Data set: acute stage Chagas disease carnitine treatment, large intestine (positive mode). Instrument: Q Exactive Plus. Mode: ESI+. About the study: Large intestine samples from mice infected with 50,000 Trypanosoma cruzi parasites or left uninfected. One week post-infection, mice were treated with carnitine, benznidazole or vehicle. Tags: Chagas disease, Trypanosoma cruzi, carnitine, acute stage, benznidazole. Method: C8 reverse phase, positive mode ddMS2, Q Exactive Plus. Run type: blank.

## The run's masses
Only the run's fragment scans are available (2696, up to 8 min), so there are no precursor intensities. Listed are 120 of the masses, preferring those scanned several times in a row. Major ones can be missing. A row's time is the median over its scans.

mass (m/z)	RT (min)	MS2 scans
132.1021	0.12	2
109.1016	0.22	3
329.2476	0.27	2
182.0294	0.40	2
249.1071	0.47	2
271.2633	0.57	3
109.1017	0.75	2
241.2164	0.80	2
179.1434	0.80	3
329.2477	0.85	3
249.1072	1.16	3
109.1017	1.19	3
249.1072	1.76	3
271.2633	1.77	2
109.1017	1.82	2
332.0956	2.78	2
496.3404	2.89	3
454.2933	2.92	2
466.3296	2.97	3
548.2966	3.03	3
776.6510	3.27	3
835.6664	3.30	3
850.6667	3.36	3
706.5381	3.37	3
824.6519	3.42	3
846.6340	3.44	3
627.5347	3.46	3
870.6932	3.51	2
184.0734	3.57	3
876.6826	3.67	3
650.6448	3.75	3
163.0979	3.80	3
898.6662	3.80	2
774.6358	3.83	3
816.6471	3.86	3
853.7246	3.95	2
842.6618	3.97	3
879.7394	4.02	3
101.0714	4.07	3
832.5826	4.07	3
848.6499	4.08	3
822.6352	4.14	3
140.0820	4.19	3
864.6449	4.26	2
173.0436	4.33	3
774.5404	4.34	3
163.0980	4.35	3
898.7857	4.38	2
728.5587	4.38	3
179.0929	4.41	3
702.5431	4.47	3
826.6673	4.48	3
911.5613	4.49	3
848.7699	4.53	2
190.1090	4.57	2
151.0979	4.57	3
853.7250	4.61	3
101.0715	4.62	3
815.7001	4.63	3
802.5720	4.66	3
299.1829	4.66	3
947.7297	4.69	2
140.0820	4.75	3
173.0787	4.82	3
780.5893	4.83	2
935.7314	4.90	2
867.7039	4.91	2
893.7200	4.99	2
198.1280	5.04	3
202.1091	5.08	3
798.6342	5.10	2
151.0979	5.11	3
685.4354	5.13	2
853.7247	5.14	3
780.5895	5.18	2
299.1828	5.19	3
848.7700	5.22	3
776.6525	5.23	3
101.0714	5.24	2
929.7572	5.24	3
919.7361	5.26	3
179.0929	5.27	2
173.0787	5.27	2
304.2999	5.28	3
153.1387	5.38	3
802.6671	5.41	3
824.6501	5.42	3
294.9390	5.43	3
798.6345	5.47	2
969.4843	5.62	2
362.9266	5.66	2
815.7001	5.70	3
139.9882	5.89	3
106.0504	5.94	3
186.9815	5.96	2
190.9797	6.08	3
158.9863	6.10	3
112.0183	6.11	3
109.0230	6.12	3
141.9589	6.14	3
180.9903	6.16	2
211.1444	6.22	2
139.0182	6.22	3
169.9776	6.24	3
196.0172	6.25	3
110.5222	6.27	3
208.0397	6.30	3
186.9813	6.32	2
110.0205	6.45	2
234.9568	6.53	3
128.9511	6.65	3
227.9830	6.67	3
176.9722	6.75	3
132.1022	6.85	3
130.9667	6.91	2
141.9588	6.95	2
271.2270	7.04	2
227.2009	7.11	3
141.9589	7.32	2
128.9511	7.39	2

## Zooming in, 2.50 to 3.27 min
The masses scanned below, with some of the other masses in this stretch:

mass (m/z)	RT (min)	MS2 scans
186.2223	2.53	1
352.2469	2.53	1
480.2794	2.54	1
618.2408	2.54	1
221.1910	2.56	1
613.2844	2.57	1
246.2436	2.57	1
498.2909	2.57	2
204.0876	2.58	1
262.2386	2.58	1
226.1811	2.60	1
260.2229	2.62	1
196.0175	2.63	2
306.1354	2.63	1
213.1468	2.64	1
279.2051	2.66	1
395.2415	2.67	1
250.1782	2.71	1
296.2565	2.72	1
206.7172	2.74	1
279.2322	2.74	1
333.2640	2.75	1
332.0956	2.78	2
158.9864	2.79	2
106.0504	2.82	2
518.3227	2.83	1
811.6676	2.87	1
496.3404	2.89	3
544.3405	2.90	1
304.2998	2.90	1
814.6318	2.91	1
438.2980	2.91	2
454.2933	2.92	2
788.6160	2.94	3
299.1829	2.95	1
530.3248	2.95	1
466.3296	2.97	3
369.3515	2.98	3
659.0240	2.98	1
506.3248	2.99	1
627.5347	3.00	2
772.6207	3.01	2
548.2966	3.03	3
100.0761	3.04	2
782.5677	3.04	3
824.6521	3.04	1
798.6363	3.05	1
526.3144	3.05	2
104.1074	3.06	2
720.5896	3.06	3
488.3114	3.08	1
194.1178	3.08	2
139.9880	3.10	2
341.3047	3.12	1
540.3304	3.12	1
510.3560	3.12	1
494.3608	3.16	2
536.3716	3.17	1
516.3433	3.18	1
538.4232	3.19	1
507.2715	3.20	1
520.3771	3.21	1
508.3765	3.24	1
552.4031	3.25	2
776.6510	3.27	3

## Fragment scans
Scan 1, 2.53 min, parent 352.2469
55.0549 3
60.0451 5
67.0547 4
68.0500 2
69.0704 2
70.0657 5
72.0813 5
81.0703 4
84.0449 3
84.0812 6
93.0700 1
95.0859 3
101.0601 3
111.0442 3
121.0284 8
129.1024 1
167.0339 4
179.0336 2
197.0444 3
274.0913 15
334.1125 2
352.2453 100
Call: By mass alone: 129.1024 C6H13N2O+, 111.0442 C6H7O2+, 101.0601 C5H9O2+, 95.0859 C7H11+, 93.0700 C7H9+, 84.0812 C5H10N+, 84.0449 C4H6NO+, 81.0703 C6H9+, 72.0813 C4H10N+, 70.0657 C4H8N+, 69.0704 C5H9+, 68.0500 C4H6N+, 67.0547 C5H7+, 60.0451 C2H6NO+, 55.0549 C4H7+. Commonly read as 84.0812 (lysine or pipecolate immonium), 84.0449 (glutamate or glutamine fragment), 70.0657 (proline immonium), though other structures fit.

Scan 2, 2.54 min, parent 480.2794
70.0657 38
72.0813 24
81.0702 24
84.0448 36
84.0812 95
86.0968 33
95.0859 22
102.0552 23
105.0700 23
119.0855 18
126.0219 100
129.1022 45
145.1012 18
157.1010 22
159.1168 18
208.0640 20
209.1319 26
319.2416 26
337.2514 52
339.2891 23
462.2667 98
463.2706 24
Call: Best ion formula, uncertain: C26H42NO5S+. Likely class: Steroids and steroid derivatives.
Fragment ions:
  462.2667: C26H40NO4S+
  339.2891: C21H39O3+
  319.2416: C24H31+
  208.0640: C7H14NO4S+
  159.1168: C12H15+
  157.1010: C12H13+
  145.1012: C11H13+
  126.0219: C2H8NO3S+
  119.0855: C9H11+
  105.0700: C8H9+
  102.0552: C4H8NO2+
  95.0859: C7H11+
  86.0968: C5H12N+
  84.0812: C5H10N+
  84.0448: C4H6NO+
  81.0702: C6H9+
  72.0813: C4H10N+
  70.0657: C4H8N+

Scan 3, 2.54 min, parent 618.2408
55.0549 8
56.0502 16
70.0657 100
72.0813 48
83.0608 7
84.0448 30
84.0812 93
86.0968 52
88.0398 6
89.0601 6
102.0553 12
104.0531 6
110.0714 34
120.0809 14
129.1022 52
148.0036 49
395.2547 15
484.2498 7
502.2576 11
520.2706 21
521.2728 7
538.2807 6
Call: Ion C26H45NNaO10S2+, likely [M+Na]+ of C26H45NO10S2; structure open. Likely class: Steroids and steroid derivatives.
Chance of each structure for C26H45NO10S2 [M+Na]+:
  3-Sulfocholyltaurine, CC(CCC(=O)NCCS(=O)(=O)O)C1CCC2C3C(O)CC4CC(OS(=O)(=O)O)CCC4(C)C3CC(O)C12C (8%)
  CC(CCC(=O)NCCS(=O)(=O)O)C1CCC2C3C(OS(=O)(=O)O)C(O)C4CC(O)CCC4(C)C3CCC12C (3%)
  not listed (89%)
Fragment ions:
  538.2807: C26H45NNaO7S+
  520.2706: C26H43NNaO6S+
  120.0809: C8H10N+
  104.0531: C4H10NS+
  102.0553: C4H8NO2+
  89.0601: C4H9O2+
  88.0398: C3H6NO2+
  86.0968: C5H12N+
  84.0812: C5H10N+
  84.0448: C4H6NO+
  72.0813: C4H10N+
  70.0657: C4H8N+
  56.0502: C3H6N+
  55.0549: C4H7+

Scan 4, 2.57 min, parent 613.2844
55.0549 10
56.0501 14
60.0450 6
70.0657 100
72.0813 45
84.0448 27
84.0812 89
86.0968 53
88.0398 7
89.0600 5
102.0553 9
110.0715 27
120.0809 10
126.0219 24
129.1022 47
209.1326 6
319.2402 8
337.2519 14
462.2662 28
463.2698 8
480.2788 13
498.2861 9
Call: Comes out with scan 3, and the two masses fit one molecule, C26H45NO10S2, as [M+Na]+ there and [M+NH4]+ here. [M+NH4]+ of C26H45NO10S2; a weak lead is 3-Sulfocholyltaurine, CC(CCC(=O)NCCS(=O)(=O)O)C1CCC2C3C(O)CC4CC(OS(=O)(=O)O)CCC4(C)C3CC(O)C12C or something close to it. Likely class: Steroids and steroid derivatives. This scan alone may not settle the call.
Chance of each structure for C26H45NO10S2 [M+NH4]+:
  3-Sulfocholyltaurine, CC(CCC(=O)NCCS(=O)(=O)O)C1CCC2C3C(O)CC4CC(OS(=O)(=O)O)CCC4(C)C3CC(O)C12C (13%)
  CC(CCC(=O)NCCS(=O)(=O)O)C1CCC2C3C(OS(=O)(=O)O)CC4CC(O)CCC4(C)C3CC(O)C12C (6%)
  CC(CCC(=O)NCCS(=O)(=O)O)C1CCC2C3C(OS(=O)(=O)O)C(O)C4CC(O)CCC4(C)C3CCC12C (4%)
  not listed (77%)
Fragment ions:
  337.2519: C16H37N2O3S+
  129.1022: C6H13N2O+
  126.0219: C2H8NO3S+
  120.0809: C8H10N+
  102.0553: C4H8NO2+
  89.0600: C4H9O2+
  88.0398: C3H6NO2+
  86.0968: C5H12N+
  84.0812: C5H10N+
  84.0448: C4H6NO+
  72.0813: C4H10N+
  70.0657: C4H8N+
  60.0450: C2H6NO+
  56.0501: C3H6N+
  55.0549: C4H7+

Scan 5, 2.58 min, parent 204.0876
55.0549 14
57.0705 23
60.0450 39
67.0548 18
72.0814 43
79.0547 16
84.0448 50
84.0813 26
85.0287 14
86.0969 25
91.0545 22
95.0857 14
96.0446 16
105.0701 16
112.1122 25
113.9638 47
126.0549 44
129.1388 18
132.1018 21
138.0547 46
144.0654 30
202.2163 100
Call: Ion C8H14NO5+, likely [M+H-H2O]+ of C8H15NO6; structure open. This scan alone may not settle the call.
Chance of each structure:
  N-acetylglucosamine, CC(=O)NC1C(O)OC(CO)C(O)C1O as [M+H-H2O]+ (44%)
  CC1=NC2C(O1)OC(CO)C(O)C2O as [M+H]+ (5%)
  N-Acetyl-D-Mannosamine, CC(=O)NC(C=O)C(O)C(O)C(O)CO as [M+H-H2O]+ (4%)
  N-Acetyl-glucopyranosylamine, CC(=O)NC1OC(CO)C(O)C(O)C1O as [M+H-H2O]+ (4%)
  2-Acetamidoglucal, CC(=O)NC1=COC(CO)C(O)C1O as [M+H]+ (3%)
  not listed (40%)
Fragment ions:
  144.0654: C6H10NO3+
  138.0547: C7H8NO2+
  132.1018: C6H14NO2+
  126.0549: C6H8NO2+
  96.0446: C5H6NO+
  95.0857: C7H11+
  91.0545: C7H7+
  86.0969: C5H12N+
  85.0287: C4H5O2+
  84.0813: C5H10N+
  84.0448: C4H6NO+
  79.0547: C6H7+
  72.0814: C4H10N+
  67.0548: C5H7+
  60.0450: C2H6NO+
  57.0705: C4H9+
  55.0549: C4H7+

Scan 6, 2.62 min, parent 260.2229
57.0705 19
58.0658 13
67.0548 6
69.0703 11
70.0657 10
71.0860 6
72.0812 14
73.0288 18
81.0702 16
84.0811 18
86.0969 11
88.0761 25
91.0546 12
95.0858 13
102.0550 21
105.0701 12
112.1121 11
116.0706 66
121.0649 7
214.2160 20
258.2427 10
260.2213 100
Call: Best ion formula, uncertain: C14H30NO3+.
Fragment ions:
  260.2213: precursor
  214.2160: C13H28NO+
  121.0649: C8H9O+
  116.0706: C5H10NO2+
  112.1121: C7H14N+
  105.0701: C8H9+
  102.0550: C4H8NO2+
  95.0858: C7H11+
  91.0546: C7H7+
  88.0761: C4H10NO+
  86.0969: C5H12N+
  84.0811: C5H10N+
  81.0702: C6H9+
  73.0288: C3H5O2+
  72.0812: C4H10N+
  71.0860: C5H11+
  70.0657: C4H8N+
  69.0703: C5H9+
  67.0548: C5H7+
  58.0658: C3H8N+
  57.0705: C4H9+

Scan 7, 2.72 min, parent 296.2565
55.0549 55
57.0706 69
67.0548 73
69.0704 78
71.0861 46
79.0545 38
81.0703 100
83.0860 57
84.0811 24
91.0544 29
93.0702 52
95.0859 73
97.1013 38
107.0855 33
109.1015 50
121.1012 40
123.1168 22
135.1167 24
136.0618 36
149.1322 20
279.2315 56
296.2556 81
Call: Best ion formula, uncertain: C16H35NNaO2+. This ion alone may not settle the call.
Fragment ions:
  296.2556: precursor
  149.1322: C11H17+
  135.1167: C10H15+
  123.1168: C9H15+
  109.1015: C8H13+
  107.0855: C8H11+
  97.1013: C7H13+
  95.0859: C7H11+
  93.0702: C7H9+
  84.0811: C5H10N+
  83.0860: C6H11+
  81.0703: C6H9+
  79.0545: C6H7+
  71.0861: C5H11+
  69.0704: C5H9+
  67.0548: C5H7+
  57.0706: C4H9+
  55.0549: C4H7+

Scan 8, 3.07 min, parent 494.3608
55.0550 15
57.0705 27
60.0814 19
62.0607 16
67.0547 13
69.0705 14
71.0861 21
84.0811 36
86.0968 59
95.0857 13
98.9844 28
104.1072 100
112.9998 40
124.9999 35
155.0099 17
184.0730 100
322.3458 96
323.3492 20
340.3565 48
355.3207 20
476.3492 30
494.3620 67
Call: Tentatively the lipid LPC O-17:1 (C25H52NO6P, [M+H]+).
Fragment ions:
  494.3620: precursor
  355.3207: C22H43O3+
  184.0730: C5H15NO4P+
  155.0099: C3H8O5P+
  124.9999: C2H6O4P+
  112.9998: CH6O4P+
  104.1072: C5H14NO+
  98.9844: H4O4P+
  95.0857: C7H11+
  86.0968: C5H12N+
  84.0811: C5H10N+
  71.0861: C5H11+
  69.0705: C5H9+
  67.0547: C5H7+
  62.0607: C2H8NO+
  60.0814: C3H10N+
  57.0705: C4H9+
  55.0550: C4H7+

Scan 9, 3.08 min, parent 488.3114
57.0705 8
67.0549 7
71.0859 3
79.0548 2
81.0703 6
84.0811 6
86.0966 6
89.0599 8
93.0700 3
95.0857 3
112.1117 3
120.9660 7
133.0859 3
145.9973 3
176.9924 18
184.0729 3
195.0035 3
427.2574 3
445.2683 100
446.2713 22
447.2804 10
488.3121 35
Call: Tentatively the lipid LPE O-18:1 (C23H48NO6P, [M+Na]+).
Fragment ions:
  488.3121: precursor
  445.2683: C21H43NaO6P+
  176.9924: C3H7NaO5P+
  86.0966: C5H12N+
  84.0811: C5H10N+
  81.0703: C6H9+
  67.0549: C5H7+
  57.0705: C4H9+

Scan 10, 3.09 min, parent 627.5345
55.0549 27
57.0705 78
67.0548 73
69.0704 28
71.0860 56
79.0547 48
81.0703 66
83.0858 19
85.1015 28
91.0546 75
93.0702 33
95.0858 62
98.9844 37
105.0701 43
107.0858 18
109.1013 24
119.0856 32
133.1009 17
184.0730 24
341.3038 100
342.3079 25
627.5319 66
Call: By mass alone: 133.1009 C10H13+, 119.0856 C9H11+, 109.1013 C8H13+, 107.0858 C8H11+, 105.0701 C8H9+, 95.0858 C7H11+, 93.0702 C7H9+, 91.0546 C7H7+, 85.1015 C6H13+, 83.0858 C6H11+, 81.0703 C6H9+, 79.0547 C6H7+, 71.0860 C5H11+, 69.0704 C5H9+, 67.0548 C5H7+, 57.0705 C4H9+, 55.0549 C4H7+. Commonly read as 91.0546 (benzyl or tropylium), though other structures fit.

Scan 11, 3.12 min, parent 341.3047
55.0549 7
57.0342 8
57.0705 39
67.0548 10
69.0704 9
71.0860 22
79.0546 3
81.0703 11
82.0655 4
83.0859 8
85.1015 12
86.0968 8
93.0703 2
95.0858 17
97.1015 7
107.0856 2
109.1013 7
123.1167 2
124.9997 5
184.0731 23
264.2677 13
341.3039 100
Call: By mass alone: 123.1167 C9H15+, 109.1013 C8H13+, 107.0856 C8H11+, 97.1015 C7H13+, 95.0858 C7H11+, 93.0703 C7H9+, 86.0968 C5H12N+, 85.1015 C6H13+, 83.0859 C6H11+, 82.0655 C5H8N+, 81.0703 C6H9+, 79.0546 C6H7+, 71.0860 C5H11+, 69.0704 C5H9+, 67.0548 C5H7+, 57.0705 C4H9+, 57.0342 C3H5O+, 55.0549 C4H7+.

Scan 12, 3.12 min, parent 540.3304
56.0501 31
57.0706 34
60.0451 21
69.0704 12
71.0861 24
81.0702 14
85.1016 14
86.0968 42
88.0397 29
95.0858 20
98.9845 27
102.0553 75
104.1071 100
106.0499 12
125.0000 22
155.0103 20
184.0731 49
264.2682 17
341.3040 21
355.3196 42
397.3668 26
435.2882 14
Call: Tentatively the lipid LPS 19:0 (C25H50NO9P, [M+H]+).
Fragment ions:
  435.2882: C22H44O6P+
  264.2682: C18H34N+
  184.0731: C5H15NO4P+
  155.0103: C3H8O5P+
  125.0000: C2H6O4P+
  106.0499: C3H8NO3+
  104.1071: C5H14NO+
  102.0553: C4H8NO2+
  98.9845: H4O4P+
  95.0858: C7H11+
  88.0397: C3H6NO2+
  86.0968: C5H12N+
  85.1016: C6H13+
  81.0702: C6H9+
  71.0861: C5H11+
  69.0704: C5H9+
  60.0451: C2H6NO+
  57.0706: C4H9+
  56.0501: C3H6N+

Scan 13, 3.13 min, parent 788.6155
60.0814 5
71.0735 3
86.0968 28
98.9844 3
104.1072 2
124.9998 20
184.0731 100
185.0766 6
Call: phosphatidylcholine; PC 36:1; C44H86NO8P; [M+H]+.
Fragment ions:
  184.0731: C5H15NO4P+
  124.9998: C2H6O4P+
  86.0968: C5H12N+
  60.0814: C3H10N+

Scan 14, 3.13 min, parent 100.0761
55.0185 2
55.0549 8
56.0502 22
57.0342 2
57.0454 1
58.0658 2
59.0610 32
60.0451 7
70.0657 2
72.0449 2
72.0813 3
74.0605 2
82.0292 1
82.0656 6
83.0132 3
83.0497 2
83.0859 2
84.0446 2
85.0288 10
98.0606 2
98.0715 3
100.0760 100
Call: The ion is C5H10NO+.
Fragment ions:
  100.0760: precursor
  84.0446: C4H6NO+
  83.0497: C5H7O+
  82.0656: C5H8N+
  74.0605: C3H8NO+
  72.0813: C4H10N+
  72.0449: C3H6NO+
  70.0657: C4H8N+
  60.0451: C2H6NO+
  58.0658: C3H8N+
  57.0342: C3H5O+
  56.0502: C3H6N+
  55.0549: C4H7+
  55.0185: C3H3O+

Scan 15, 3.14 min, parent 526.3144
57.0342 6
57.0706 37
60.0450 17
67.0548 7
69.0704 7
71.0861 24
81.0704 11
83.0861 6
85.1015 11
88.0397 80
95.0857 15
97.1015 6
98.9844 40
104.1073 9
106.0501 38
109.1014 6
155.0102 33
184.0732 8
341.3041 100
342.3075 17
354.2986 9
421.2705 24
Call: The ion is C24H49NO9P+. Likely class: Glycerophospholipids.
Fragment ions:
  184.0732: C5H15NO4P+
  155.0102: C3H8O5P+
  109.1014: C8H13+
  106.0501: C3H8NO3+
  104.1073: C5H14NO+
  98.9844: H4O4P+
  97.1015: C7H13+
  95.0857: C7H11+
  88.0397: C3H6NO2+
  85.1015: C6H13+
  83.0861: C6H11+
  81.0704: C6H9+
  71.0861: C5H11+
  69.0704: C5H9+
  67.0548: C5H7+
  60.0450: C2H6NO+
  57.0706: C4H9+
  57.0342: C3H5O+

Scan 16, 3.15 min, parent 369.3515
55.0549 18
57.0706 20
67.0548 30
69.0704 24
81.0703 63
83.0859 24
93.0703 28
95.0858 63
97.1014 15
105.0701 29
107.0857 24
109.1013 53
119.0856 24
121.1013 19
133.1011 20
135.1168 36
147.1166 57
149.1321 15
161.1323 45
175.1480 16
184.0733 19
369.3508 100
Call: The ion is C27H45+. Likely class: Steroids and steroid derivatives.
Fragment ions:
  369.3508: precursor
  175.1480: C13H19+
  161.1323: C12H17+
  149.1321: C11H17+
  147.1166: C11H15+
  135.1168: C10H15+
  133.1011: C10H13+
  119.0856: C9H11+
  109.1013: C8H13+
  107.0857: C8H11+
  105.0701: C8H9+
  97.1014: C7H13+
  95.0858: C7H11+
  93.0703: C7H9+
  83.0859: C6H11+
  81.0703: C6H9+
  69.0704: C5H9+
  67.0548: C5H7+
  57.0706: C4H9+
  55.0549: C4H7+

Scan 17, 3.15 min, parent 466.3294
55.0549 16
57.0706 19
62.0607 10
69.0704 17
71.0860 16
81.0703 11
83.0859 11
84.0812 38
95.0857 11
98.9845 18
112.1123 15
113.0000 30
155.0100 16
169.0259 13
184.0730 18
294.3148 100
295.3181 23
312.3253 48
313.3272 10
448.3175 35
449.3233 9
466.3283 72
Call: The ion is C23H49NO6P+. Likely class: Glycerophospholipids.
Fragment ions:
  466.3283: precursor
  184.0730: C5H15NO4P+
  169.0259: C4H10O5P+
  155.0100: C3H8O5P+
  113.0000: CH6O4P+
  112.1123: C7H14N+
  98.9845: H4O4P+
  95.0857: C7H11+
  84.0812: C5H10N+
  83.0859: C6H11+
  81.0703: C6H9+
  71.0860: C5H11+
  69.0704: C5H9+
  62.0607: C2H8NO+
  57.0706: C4H9+
  55.0549: C4H7+

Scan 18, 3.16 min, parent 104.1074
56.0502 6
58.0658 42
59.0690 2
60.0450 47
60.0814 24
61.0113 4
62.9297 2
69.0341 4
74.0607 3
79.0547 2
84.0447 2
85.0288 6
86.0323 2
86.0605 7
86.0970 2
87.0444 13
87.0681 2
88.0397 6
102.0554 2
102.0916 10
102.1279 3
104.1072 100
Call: Best ion formula, uncertain: C5H14NO+. May be an in-source fragment.
Fragment ions:
  104.1072: precursor
  86.0970: C5H12N+
  74.0607: C3H8NO+
  60.0814: C3H10N+
  60.0450: C2H6NO+
  58.0658: C3H8N+
  56.0502: C3H6N+

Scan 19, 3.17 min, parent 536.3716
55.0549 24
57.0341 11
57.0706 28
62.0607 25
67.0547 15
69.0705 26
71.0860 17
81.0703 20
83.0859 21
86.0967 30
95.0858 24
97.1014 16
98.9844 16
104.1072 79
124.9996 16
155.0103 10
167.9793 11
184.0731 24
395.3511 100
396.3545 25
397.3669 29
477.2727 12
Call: The ion is C27H55NO7P+. Likely class: Glycerophospholipids.
Fragment ions:
  184.0731: C5H15NO4P+
  155.0103: C3H8O5P+
  124.9996: C2H6O4P+
  104.1072: C5H14NO+
  98.9844: H4O4P+
  97.1014: C7H13+
  95.0858: C7H11+
  86.0967: C5H12N+
  83.0859: C6H11+
  81.0703: C6H9+
  71.0860: C5H11+
  69.0705: C5H9+
  67.0547: C5H7+
  62.0607: C2H8NO+
  57.0706: C4H9+
  57.0341: C3H5O+
  55.0549: C4H7+

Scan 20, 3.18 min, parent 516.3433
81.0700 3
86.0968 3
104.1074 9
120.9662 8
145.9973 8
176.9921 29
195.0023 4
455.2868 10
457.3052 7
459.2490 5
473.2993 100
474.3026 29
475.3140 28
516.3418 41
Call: Appears at about the same time as scan 8, and the two masses fit one molecule, C25H52NO6P, as [M+H]+ there and [M+Na]+ here. The ion is then C25H52NNaO6P+.

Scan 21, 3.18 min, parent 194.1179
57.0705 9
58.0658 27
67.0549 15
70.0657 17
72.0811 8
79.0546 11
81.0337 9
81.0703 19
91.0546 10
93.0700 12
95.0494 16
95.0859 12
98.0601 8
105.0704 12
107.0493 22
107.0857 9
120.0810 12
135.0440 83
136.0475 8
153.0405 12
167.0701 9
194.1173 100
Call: The ion is C11H16NO2+.
Fragment ions:
  194.1173: precursor
  135.0440: C8H7O2+
  120.0810: C8H10N+
  107.0857: C8H11+
  107.0493: C7H7O+
  105.0704: C8H9+
  98.0601: C5H8NO+
  95.0859: C7H11+
  95.0494: C6H7O+
  93.0700: C7H9+
  91.0546: C7H7+
  81.0703: C6H9+
  81.0337: C5H5O+
  79.0546: C6H7+
  72.0811: C4H10N+
  70.0657: C4H8N+
  67.0549: C5H7+
  58.0658: C3H8N+
  57.0705: C4H9+

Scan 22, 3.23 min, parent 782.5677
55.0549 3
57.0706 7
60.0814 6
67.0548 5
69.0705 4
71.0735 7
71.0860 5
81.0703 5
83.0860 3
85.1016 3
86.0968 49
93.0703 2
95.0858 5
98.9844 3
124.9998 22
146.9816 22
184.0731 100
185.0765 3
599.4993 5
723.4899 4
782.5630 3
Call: The ion is C42H82NNaO8P+. Likely class: Glycerophospholipids.
Fragment ions:
  782.5630: precursor
  146.9816: C2H5NaO4P+
  95.0858: C7H11+
  86.0968: C5H12N+
  81.0703: C6H9+
  71.0860: C5H11+
  67.0548: C5H7+
  60.0814: C3H10N+
  57.0706: C4H9+

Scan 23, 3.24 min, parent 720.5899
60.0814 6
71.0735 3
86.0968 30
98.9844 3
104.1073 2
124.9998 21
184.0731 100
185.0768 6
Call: Level 3: PC O-32:0 | C40H82NO7P | [M+H]+. Sum composition; the individual chains are not resolved.
Fragment ions:
  184.0731: C5H15NO4P+
  124.9998: C2H6O4P+
  86.0968: C5H12N+
  60.0814: C3H10N+

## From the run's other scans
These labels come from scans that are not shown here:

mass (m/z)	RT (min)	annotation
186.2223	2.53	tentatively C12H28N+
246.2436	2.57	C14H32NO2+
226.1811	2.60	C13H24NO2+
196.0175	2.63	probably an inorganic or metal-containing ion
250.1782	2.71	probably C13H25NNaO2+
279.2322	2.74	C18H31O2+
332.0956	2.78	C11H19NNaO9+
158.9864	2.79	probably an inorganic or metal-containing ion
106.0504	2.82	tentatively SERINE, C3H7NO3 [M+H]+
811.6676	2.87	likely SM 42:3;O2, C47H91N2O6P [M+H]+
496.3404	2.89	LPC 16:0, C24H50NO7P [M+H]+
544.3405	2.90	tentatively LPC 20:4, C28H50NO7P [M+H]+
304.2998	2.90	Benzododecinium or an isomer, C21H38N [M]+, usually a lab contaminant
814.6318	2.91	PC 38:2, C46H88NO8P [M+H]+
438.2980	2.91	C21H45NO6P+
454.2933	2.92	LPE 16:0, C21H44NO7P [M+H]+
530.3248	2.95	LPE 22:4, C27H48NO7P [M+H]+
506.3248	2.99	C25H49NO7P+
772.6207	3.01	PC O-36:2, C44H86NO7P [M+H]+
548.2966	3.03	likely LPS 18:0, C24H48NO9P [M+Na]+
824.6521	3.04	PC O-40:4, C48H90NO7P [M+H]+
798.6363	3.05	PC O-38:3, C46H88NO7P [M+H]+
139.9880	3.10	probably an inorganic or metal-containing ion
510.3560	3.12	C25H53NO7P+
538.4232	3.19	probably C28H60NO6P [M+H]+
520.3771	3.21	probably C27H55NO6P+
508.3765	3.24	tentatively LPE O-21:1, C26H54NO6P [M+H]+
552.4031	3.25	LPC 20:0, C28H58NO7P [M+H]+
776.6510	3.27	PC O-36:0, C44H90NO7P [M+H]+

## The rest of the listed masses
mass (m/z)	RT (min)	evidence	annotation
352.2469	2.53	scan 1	unlabelled
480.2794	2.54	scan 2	tentatively C26H42NO5S+
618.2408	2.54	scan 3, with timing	probably [M+Na]+ of the molecule that gives 613.2844 (tentatively 3-Sulfocholyltaurine or an isomer)
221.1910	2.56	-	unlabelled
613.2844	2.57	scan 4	tentatively 3-Sulfocholyltaurine or an isomer, C26H45NO10S2 [M+NH4]+
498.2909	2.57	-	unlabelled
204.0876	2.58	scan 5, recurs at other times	probably C8H15NO6 [M+H-H2O]+ (perhaps background, or a peak's tail)
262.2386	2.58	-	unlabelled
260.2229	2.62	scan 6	tentatively C14H30NO3+
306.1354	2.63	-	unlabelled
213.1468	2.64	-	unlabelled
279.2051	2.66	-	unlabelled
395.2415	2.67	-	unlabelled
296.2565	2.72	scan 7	tentatively C16H35NNaO2+
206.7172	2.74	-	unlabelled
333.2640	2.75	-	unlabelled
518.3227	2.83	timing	probably [M+Na]+ of the molecule that gives 496.3404 (LPC 16:0)
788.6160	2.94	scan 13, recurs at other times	PC 36:1, C44H86NO8P [M+H]+ (perhaps background, or a peak's tail)
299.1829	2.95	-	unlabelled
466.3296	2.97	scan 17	C23H49NO6P+
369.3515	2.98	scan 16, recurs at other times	C27H45+ (perhaps background, or a peak's tail)
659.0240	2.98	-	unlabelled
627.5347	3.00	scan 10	unlabelled
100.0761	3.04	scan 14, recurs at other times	C5H10NO+ (perhaps background, or a peak's tail)
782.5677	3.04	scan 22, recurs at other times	C42H82NNaO8P+ (perhaps background, or a peak's tail)
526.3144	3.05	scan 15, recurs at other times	C24H49NO9P+ (perhaps background, or a peak's tail)
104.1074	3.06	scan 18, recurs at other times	tentatively C5H14NO+ (perhaps background, or a peak's tail)
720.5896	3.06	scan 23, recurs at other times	PC O-32:0, C40H82NO7P [M+H]+ (perhaps background, or a peak's tail)
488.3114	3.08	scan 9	tentatively LPE O-18:1, C23H48NO6P [M+Na]+
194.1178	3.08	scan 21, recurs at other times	C11H16NO2+ (perhaps background, or a peak's tail)
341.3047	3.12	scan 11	unlabelled
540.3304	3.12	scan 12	tentatively LPS 19:0, C25H50NO9P [M+H]+
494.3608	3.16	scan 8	tentatively LPC O-17:1, C25H52NO6P [M+H]+
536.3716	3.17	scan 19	C27H55NO7P+
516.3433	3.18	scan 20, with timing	probably [M+Na]+ of the molecule that gives 494.3608 (tentatively LPC O-17:1)
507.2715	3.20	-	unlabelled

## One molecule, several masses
- At 2.57 min, 2 masses probably come from one molecule, tentatively 3-Sulfocholyltaurine or an isomer (C26H45NO10S2): 613.2844 [M+NH4]+ and 618.2408 [M+Na]+.
- At 2.89 min, 2 masses probably come from one molecule, LPC 16:0 (C24H50NO7P): 496.3404 [M+H]+ and 518.3227 [M+Na]+.
- At 3.16 min, 2 masses probably come from one molecule, tentatively LPC O-17:1 (C25H52NO6P): 494.3608 [M+H]+ and 516.3433 [M+Na]+.